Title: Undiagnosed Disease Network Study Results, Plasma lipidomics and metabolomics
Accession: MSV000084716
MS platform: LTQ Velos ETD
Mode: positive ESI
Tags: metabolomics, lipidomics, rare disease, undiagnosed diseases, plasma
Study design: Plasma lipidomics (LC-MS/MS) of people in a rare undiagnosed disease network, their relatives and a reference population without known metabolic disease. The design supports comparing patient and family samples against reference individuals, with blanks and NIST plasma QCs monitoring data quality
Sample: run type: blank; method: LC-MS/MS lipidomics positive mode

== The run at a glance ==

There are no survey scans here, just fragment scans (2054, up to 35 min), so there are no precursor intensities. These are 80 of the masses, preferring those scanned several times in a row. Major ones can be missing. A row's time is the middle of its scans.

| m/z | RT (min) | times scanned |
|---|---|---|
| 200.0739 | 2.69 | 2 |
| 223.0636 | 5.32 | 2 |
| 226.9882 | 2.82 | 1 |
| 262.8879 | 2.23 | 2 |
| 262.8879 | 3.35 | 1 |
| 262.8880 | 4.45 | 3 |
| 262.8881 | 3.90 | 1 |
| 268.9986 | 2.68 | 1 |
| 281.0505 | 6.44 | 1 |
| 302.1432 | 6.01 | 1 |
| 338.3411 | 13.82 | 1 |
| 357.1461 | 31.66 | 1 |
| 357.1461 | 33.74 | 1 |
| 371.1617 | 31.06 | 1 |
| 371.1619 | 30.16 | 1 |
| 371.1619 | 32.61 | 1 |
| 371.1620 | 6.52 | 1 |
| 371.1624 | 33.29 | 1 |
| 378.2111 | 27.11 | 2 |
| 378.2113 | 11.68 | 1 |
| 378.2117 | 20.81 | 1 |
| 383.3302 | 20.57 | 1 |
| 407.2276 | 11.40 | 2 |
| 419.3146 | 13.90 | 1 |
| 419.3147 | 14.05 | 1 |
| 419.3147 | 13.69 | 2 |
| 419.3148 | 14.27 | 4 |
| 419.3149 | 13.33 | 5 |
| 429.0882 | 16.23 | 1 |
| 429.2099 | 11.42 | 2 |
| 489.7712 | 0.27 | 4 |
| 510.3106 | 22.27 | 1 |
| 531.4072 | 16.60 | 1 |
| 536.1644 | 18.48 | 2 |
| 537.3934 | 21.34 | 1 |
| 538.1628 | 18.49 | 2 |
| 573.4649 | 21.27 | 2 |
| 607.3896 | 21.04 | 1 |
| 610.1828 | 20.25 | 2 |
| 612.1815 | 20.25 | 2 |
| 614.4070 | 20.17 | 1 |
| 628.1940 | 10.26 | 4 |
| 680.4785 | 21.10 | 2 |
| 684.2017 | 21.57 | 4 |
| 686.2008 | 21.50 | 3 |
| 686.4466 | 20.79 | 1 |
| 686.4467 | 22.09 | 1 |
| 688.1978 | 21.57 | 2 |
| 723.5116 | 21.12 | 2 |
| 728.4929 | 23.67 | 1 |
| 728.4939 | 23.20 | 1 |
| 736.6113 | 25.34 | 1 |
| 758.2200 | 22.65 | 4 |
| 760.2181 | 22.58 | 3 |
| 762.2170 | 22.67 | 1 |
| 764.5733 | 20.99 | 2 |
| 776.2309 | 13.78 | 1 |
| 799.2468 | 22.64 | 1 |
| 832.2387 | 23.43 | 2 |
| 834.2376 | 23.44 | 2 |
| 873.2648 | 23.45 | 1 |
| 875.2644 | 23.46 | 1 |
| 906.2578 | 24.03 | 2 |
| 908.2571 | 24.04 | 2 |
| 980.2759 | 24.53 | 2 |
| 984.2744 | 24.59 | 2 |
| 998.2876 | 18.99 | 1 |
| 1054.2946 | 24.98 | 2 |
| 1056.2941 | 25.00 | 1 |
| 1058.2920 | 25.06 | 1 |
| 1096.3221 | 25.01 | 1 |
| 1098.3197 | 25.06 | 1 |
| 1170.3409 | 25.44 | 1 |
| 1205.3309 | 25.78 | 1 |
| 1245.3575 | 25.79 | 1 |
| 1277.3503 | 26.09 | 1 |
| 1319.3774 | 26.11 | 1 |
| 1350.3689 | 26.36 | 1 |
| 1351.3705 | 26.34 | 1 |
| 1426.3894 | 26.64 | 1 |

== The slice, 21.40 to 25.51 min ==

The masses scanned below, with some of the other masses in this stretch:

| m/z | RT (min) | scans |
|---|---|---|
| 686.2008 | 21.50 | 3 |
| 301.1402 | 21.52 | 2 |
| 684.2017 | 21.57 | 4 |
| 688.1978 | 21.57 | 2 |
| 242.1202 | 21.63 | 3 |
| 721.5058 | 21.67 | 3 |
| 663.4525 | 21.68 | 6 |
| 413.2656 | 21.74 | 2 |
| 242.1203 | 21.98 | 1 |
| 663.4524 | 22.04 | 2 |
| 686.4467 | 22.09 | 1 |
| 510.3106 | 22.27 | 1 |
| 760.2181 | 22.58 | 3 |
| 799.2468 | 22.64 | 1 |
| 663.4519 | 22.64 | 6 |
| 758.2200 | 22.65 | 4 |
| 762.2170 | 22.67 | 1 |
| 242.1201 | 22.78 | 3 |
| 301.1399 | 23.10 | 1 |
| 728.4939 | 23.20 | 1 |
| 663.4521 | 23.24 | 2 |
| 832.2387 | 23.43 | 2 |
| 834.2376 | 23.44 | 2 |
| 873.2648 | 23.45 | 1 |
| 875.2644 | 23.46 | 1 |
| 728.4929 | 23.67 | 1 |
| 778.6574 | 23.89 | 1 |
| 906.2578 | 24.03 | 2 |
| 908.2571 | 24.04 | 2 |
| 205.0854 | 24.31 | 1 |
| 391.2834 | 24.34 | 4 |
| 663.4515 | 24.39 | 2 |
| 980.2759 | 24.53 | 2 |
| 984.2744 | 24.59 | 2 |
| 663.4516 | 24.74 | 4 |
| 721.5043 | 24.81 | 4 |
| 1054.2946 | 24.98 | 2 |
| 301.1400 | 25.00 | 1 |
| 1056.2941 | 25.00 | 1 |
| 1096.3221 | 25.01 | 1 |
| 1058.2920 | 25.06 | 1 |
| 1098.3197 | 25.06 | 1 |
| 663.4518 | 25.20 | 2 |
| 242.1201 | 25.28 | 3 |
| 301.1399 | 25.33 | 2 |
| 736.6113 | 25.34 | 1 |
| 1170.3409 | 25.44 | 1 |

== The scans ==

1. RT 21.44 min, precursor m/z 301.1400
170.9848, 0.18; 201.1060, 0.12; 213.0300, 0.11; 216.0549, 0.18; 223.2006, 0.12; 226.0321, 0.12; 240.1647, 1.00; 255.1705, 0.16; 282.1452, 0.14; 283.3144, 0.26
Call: Composition C16H22NaO4+; not identified further. This ion alone may not settle the call.

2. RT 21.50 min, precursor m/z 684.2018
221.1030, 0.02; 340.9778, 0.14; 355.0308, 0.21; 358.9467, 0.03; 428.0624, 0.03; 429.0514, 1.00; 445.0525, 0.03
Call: Likely siloxane background ion. This scan alone may not settle the call.

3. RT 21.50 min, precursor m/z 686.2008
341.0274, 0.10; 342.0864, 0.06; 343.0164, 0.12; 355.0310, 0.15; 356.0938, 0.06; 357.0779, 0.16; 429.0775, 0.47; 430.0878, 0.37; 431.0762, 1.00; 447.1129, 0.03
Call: Likely siloxane background ion. This scan alone may not settle the call.

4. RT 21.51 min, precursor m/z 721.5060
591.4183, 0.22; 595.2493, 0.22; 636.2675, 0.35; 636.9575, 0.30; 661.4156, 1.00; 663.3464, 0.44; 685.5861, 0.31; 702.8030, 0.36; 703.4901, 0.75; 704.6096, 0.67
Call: Tentative composition C38H73O12+. This scan alone may not settle the call.

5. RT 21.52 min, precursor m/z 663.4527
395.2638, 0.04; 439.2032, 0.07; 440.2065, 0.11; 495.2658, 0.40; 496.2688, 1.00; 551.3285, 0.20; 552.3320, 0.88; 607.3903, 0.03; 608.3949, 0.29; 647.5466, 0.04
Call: [M+H]+ of C42H63O4P, probably Tris(2,4-di-tert-butylphenyl)phosphate, CC(C)(C)c1ccc(OP(=O)(Oc2ccc(C(C)(C)C)cc2C(C)(C)C)Oc2ccc(C(C)(C)C)cc2C(C)(C)C)c(C(C)(C)C)c1.
Assigned peaks:
- m/z 439.2032 C26H32O4P+
- m/z 495.2658 C30H40O4P+
- m/z 551.3285 C34H48O4P+
- m/z 552.3320 C34H49O4P+•
- m/z 608.3949 C38H57O4P+•
Candidates for C42H63O4P [M+H]+, with the chance of each:
- Tris(2,4-di-tert-butylphenyl)phosphate, CC(C)(C)c1ccc(OP(=O)(Oc2ccc(C(C)(C)C)cc2C(C)(C)C)Oc2ccc(C(C)(C)C)cc2C(C)(C)C)c(C(C)(C)C)c1: 0.81
- not listed: 0.19

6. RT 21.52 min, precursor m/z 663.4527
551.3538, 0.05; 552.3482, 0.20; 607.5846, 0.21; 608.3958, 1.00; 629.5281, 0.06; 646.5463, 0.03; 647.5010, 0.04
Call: [M+H]+ of C42H63O4P, probably Tris(2,4-di-tert-butylphenyl)phosphate, CC(C)(C)c1ccc(OP(=O)(Oc2ccc(C(C)(C)C)cc2C(C)(C)C)Oc2ccc(C(C)(C)C)cc2C(C)(C)C)c(C(C)(C)C)c1. Likely class: Organic phosphoric acids and derivatives. This scan alone may not settle the call.
Assigned peaks:
- m/z 608.3958 C38H57O4P+•
Candidates for C42H63O4P [M+H]+, with the chance of each:
- Tris(2,4-di-tert-butylphenyl)phosphate, CC(C)(C)c1ccc(OP(=O)(Oc2ccc(C(C)(C)C)cc2C(C)(C)C)Oc2ccc(C(C)(C)C)cc2C(C)(C)C)c(C(C)(C)C)c1: 0.77
- not listed: 0.23

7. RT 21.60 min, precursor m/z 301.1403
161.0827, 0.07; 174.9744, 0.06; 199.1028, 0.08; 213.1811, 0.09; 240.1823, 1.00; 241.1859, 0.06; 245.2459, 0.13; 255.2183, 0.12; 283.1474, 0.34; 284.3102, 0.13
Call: Composition C16H22NaO4+; not identified further. This ion alone may not settle the call.

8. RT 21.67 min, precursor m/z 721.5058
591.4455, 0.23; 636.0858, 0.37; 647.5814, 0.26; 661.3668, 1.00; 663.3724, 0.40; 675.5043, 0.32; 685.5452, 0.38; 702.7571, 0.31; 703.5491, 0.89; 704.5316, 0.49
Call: Tentative composition C38H73O12+. This scan alone may not settle the call.

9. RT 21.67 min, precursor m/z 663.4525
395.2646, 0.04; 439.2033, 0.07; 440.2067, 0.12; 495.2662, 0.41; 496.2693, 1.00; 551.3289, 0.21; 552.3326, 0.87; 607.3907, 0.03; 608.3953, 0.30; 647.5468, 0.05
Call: [M+H]+ of C42H63O4P, probably Tris(2,4-di-tert-butylphenyl)phosphate, CC(C)(C)c1ccc(OP(=O)(Oc2ccc(C(C)(C)C)cc2C(C)(C)C)Oc2ccc(C(C)(C)C)cc2C(C)(C)C)c(C(C)(C)C)c1.
Assigned peaks:
- m/z 439.2033 C26H32O4P+
- m/z 495.2662 C30H40O4P+
- m/z 551.3289 C34H48O4P+
- m/z 552.3326 C34H49O4P+•
- m/z 608.3953 C38H57O4P+•
Candidates for C42H63O4P [M+H]+, with the chance of each:
- Tris(2,4-di-tert-butylphenyl)phosphate, CC(C)(C)c1ccc(OP(=O)(Oc2ccc(C(C)(C)C)cc2C(C)(C)C)Oc2ccc(C(C)(C)C)cc2C(C)(C)C)c(C(C)(C)C)c1: 0.81
- not listed: 0.19

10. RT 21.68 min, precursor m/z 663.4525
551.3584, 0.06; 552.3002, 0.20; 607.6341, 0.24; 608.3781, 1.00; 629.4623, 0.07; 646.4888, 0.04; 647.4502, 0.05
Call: Composition C42H64O4P+; not identified further. This scan alone may not settle the call. Much of the strong signal is not assigned to this ion.

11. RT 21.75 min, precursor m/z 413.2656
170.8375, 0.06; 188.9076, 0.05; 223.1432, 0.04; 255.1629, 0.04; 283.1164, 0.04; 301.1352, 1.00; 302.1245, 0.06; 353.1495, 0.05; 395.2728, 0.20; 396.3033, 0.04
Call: Tentative composition C24H38NaO4+.

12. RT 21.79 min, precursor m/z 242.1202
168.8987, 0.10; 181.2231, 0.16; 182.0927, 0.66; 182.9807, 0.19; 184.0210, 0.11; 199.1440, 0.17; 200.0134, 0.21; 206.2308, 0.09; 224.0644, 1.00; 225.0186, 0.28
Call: Tentative composition C12H20NO2S+. This scan alone may not settle the call. Much of the strong signal is not assigned to this ion.

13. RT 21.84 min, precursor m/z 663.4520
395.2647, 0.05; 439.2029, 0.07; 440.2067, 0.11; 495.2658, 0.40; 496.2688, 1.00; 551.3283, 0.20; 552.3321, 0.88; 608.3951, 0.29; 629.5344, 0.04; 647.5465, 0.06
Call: [M+H]+ of C42H63O4P, probably Tris(2,4-di-tert-butylphenyl)phosphate, CC(C)(C)c1ccc(OP(=O)(Oc2ccc(C(C)(C)C)cc2C(C)(C)C)Oc2ccc(C(C)(C)C)cc2C(C)(C)C)c(C(C)(C)C)c1.
Assigned peaks:
- m/z 439.2029 C26H32O4P+
- m/z 495.2658 C30H40O4P+
- m/z 551.3283 C34H48O4P+
- m/z 552.3321 C34H49O4P+•
- m/z 608.3951 C38H57O4P+•
Candidates for C42H63O4P [M+H]+, with the chance of each:
- Tris(2,4-di-tert-butylphenyl)phosphate, CC(C)(C)c1ccc(OP(=O)(Oc2ccc(C(C)(C)C)cc2C(C)(C)C)Oc2ccc(C(C)(C)C)cc2C(C)(C)C)c(C(C)(C)C)c1: 0.81
- not listed: 0.19

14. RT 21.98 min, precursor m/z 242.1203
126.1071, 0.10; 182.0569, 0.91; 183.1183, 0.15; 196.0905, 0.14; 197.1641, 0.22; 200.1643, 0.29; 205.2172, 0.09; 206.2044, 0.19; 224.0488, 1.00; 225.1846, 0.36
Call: Tentative composition C12H20NO2S+. This scan alone may not settle the call. Much of the strong signal is not assigned to this ion.

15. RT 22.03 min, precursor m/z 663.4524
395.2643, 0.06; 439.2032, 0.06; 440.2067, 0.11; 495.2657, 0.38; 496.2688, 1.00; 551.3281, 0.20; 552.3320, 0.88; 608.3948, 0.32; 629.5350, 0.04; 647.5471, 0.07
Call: [M+H]+ of C42H63O4P, probably Tris(2,4-di-tert-butylphenyl)phosphate, CC(C)(C)c1ccc(OP(=O)(Oc2ccc(C(C)(C)C)cc2C(C)(C)C)Oc2ccc(C(C)(C)C)cc2C(C)(C)C)c(C(C)(C)C)c1.
Assigned peaks:
- m/z 439.2032 C26H32O4P+
- m/z 495.2657 C30H40O4P+
- m/z 551.3281 C34H48O4P+
- m/z 552.3320 C34H49O4P+•
- m/z 608.3948 C38H57O4P+•
Candidates for C42H63O4P [M+H]+, with the chance of each:
- Tris(2,4-di-tert-butylphenyl)phosphate, CC(C)(C)c1ccc(OP(=O)(Oc2ccc(C(C)(C)C)cc2C(C)(C)C)Oc2ccc(C(C)(C)C)cc2C(C)(C)C)c(C(C)(C)C)c1: 0.81
- not listed: 0.19

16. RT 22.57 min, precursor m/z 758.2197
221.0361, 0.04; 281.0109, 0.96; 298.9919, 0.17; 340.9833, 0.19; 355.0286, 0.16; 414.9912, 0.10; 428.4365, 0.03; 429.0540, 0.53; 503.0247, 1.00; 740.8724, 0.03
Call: Likely siloxane background ion. This scan alone may not settle the call.

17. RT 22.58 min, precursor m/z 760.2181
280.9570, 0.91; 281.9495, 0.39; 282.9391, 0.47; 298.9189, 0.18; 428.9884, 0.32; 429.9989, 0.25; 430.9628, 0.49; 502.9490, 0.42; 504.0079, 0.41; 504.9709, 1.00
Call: Likely siloxane background ion. This scan alone may not settle the call.

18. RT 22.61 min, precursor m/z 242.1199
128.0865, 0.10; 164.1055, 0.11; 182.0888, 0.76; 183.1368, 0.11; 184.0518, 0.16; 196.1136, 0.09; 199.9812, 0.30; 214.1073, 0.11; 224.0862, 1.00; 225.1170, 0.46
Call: Tentative composition C12H20NO2S+. This scan alone may not settle the call.
Assigned peaks:
- m/z 183.1368 C11H19O2+
- m/z 224.0862 C12H16O2S+•
- m/z 225.1170 C12H19NOS+•

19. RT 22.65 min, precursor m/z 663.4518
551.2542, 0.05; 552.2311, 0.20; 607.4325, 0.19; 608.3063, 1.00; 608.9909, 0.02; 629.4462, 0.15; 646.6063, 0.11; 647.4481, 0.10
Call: Composition C42H64O4P+; not identified further. This scan alone may not settle the call. Much of the strong signal is not assigned to this ion.

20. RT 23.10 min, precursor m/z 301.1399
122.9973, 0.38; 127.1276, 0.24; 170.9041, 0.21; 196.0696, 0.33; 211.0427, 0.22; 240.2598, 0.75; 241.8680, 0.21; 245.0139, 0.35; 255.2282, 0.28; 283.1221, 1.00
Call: Composition C16H22NaO4+; not identified further. This ion alone may not settle the call.

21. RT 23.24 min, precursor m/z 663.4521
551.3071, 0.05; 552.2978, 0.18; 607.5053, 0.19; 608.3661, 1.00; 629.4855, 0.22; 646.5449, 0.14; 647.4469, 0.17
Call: Composition C42H64O4P+; not identified further. This scan alone may not settle the call. Much of the strong signal is not assigned to this ion.

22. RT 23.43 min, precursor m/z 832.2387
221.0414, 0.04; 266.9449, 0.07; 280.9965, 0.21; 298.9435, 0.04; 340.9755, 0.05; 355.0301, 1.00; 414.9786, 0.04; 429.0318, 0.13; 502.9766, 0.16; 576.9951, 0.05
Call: Likely siloxane background ion. This scan alone may not settle the call.

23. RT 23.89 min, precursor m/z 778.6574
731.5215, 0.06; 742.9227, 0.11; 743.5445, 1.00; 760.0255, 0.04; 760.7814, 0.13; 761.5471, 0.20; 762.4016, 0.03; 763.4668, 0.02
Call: Tentative composition C44H91NO7P+. The selected precursor is its M+2 isotope peak.

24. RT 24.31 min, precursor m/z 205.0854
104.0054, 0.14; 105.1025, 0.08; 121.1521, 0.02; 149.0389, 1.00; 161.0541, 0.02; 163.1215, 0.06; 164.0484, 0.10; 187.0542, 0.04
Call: Ion C12H13O3+, likely [M+H]+ of C12H12O3; structure open.

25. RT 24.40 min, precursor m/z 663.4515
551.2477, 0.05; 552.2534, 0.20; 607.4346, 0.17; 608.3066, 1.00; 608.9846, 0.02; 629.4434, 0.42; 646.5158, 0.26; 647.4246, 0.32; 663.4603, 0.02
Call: Tentative composition C42H64O4P+. This scan alone may not settle the call. Much of the strong signal is not assigned to this ion.

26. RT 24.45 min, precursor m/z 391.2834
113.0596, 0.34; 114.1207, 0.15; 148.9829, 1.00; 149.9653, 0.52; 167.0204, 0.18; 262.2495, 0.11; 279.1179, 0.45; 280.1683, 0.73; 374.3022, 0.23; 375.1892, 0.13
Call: Tentative composition C24H39O4+. Much of the strong signal is not assigned to this ion.

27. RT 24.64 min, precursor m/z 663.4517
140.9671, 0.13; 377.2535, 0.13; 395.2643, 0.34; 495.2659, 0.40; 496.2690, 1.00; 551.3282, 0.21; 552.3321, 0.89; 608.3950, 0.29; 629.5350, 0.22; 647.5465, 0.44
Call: Tentative composition C42H64O4P+.

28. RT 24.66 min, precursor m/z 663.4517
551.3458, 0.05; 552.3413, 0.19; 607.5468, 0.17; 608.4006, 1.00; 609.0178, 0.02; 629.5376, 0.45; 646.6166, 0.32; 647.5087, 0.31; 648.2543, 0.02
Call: Composition C42H64O4P+; not identified further. This scan alone may not settle the call. Much of the strong signal is not assigned to this ion.

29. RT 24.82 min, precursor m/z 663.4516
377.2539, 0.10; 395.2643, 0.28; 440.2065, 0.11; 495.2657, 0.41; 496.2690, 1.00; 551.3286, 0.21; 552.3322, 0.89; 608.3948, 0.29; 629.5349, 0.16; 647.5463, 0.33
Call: [M+H]+ of C42H63O4P, probably Tris(2,4-di-tert-butylphenyl)phosphate, CC(C)(C)c1ccc(OP(=O)(Oc2ccc(C(C)(C)C)cc2C(C)(C)C)Oc2ccc(C(C)(C)C)cc2C(C)(C)C)c(C(C)(C)C)c1.

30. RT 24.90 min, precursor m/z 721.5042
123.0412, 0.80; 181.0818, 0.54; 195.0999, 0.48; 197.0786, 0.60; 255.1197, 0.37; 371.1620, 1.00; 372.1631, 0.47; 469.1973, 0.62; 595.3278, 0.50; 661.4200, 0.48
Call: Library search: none. Formula: undetermined.

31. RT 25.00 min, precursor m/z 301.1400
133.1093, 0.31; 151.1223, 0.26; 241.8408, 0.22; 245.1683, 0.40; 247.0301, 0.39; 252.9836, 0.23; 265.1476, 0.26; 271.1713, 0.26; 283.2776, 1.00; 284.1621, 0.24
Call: Tentative composition C16H22NaO4+. This scan alone may not settle the call.

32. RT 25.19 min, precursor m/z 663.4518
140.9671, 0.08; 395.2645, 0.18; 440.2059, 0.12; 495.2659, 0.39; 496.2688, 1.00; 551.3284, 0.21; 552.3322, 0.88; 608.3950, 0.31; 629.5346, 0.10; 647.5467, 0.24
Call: [M+H]+ of C42H63O4P, probably Tris(2,4-di-tert-butylphenyl)phosphate, CC(C)(C)c1ccc(OP(=O)(Oc2ccc(C(C)(C)C)cc2C(C)(C)C)Oc2ccc(C(C)(C)C)cc2C(C)(C)C)c(C(C)(C)C)c1.
Assigned peaks:
- m/z 495.2659 C30H40O4P+
- m/z 551.3284 C34H48O4P+
- m/z 552.3322 C34H49O4P+•
- m/z 608.3950 C38H57O4P+•
Candidates for C42H63O4P [M+H]+, with the chance of each:
- Tris(2,4-di-tert-butylphenyl)phosphate, CC(C)(C)c1ccc(OP(=O)(Oc2ccc(C(C)(C)C)cc2C(C)(C)C)Oc2ccc(C(C)(C)C)cc2C(C)(C)C)c(C(C)(C)C)c1: 0.79
- not listed: 0.21

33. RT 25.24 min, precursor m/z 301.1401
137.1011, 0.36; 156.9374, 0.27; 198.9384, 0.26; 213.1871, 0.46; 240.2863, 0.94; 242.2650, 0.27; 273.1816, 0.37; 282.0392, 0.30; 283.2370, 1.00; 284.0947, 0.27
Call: Tentative composition C16H22NaO4+. This scan alone may not settle the call.

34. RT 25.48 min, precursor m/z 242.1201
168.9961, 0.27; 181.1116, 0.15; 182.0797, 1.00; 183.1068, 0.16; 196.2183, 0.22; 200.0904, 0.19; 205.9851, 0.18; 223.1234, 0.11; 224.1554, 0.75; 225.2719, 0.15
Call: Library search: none. Formula: undetermined.

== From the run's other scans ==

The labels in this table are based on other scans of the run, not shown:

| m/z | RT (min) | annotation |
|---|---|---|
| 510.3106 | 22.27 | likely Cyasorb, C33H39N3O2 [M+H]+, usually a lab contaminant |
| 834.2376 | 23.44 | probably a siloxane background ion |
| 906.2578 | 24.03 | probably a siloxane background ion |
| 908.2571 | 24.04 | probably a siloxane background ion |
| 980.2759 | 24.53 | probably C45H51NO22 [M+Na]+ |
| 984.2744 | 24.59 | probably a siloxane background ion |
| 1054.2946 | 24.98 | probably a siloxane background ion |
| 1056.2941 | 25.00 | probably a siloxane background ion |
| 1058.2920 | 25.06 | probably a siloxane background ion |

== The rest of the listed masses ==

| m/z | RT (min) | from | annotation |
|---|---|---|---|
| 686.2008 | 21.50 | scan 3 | probably a siloxane background ion |
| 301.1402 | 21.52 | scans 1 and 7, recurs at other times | probably C16H22NaO4+ (perhaps background, or a peak's tail) |
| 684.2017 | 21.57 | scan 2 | probably a siloxane background ion |
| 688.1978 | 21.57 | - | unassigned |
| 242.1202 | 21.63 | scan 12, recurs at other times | tentatively C12H20NO2S+ (the spectrum may be mixed) (perhaps background, or a peak's tail) |
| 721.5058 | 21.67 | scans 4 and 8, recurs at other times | tentatively C38H73O12+ (perhaps background, or a peak's tail) |
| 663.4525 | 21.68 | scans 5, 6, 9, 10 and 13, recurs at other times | likely Tris(2,4-di-tert-butylphenyl)phosphate, C42H63O4P [M+H]+, usually a lab contaminant (perhaps background, or a peak's tail) |
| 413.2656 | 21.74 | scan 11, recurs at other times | tentatively C24H38NaO4+ (perhaps background, or a peak's tail) |
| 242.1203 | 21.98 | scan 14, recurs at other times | tentatively C12H20NO2S+ (the spectrum may be mixed) (perhaps background, or a peak's tail) |
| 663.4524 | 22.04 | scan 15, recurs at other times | likely Tris(2,4-di-tert-butylphenyl)phosphate, C42H63O4P [M+H]+, usually a lab contaminant (perhaps background, or a peak's tail) |
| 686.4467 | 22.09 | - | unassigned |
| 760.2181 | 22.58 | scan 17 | probably a siloxane background ion |
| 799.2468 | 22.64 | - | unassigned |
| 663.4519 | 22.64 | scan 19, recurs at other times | probably C42H64O4P+ (the spectrum may be mixed) (perhaps background, or a peak's tail) |
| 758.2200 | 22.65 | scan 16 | probably a siloxane background ion |
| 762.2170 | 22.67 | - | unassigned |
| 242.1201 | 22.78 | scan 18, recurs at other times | tentatively C12H20NO2S+ (perhaps background, or a peak's tail) |
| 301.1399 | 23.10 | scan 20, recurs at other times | probably C16H22NaO4+ (perhaps background, or a peak's tail) |
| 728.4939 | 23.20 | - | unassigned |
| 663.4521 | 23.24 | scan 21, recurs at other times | probably C42H64O4P+ (the spectrum may be mixed) (perhaps background, or a peak's tail) |
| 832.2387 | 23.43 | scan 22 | probably a siloxane background ion |
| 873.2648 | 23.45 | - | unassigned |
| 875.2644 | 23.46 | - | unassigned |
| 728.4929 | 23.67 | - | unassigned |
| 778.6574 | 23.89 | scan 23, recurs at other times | perhaps an isotope peak of C44H91NO7P+ (perhaps background, or a peak's tail) |
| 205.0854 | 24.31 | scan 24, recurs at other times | probably C12H12O3 [M+H]+ (perhaps background, or a peak's tail) |
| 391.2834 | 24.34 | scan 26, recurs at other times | tentatively C24H39O4+ (the spectrum may be mixed) (perhaps background, or a peak's tail) |
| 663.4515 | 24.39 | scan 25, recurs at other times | tentatively C42H64O4P+ (the spectrum may be mixed) (perhaps background, or a peak's tail) |
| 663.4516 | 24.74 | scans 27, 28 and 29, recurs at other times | likely Tris(2,4-di-tert-butylphenyl)phosphate, C42H63O4P [M+H]+, usually a lab contaminant (perhaps background, or a peak's tail) |
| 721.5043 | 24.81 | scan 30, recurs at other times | unassigned (perhaps background, or a peak's tail) |
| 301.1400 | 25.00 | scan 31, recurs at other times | tentatively C16H22NaO4+ (perhaps background, or a peak's tail) |
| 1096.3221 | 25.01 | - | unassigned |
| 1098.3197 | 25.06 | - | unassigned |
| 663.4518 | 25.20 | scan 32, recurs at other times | likely Tris(2,4-di-tert-butylphenyl)phosphate, C42H63O4P [M+H]+, usually a lab contaminant (perhaps background, or a peak's tail) |
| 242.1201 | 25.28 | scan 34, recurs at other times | unassigned (perhaps background, or a peak's tail) |
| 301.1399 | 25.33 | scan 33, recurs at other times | tentatively C16H22NaO4+ (perhaps background, or a peak's tail) |
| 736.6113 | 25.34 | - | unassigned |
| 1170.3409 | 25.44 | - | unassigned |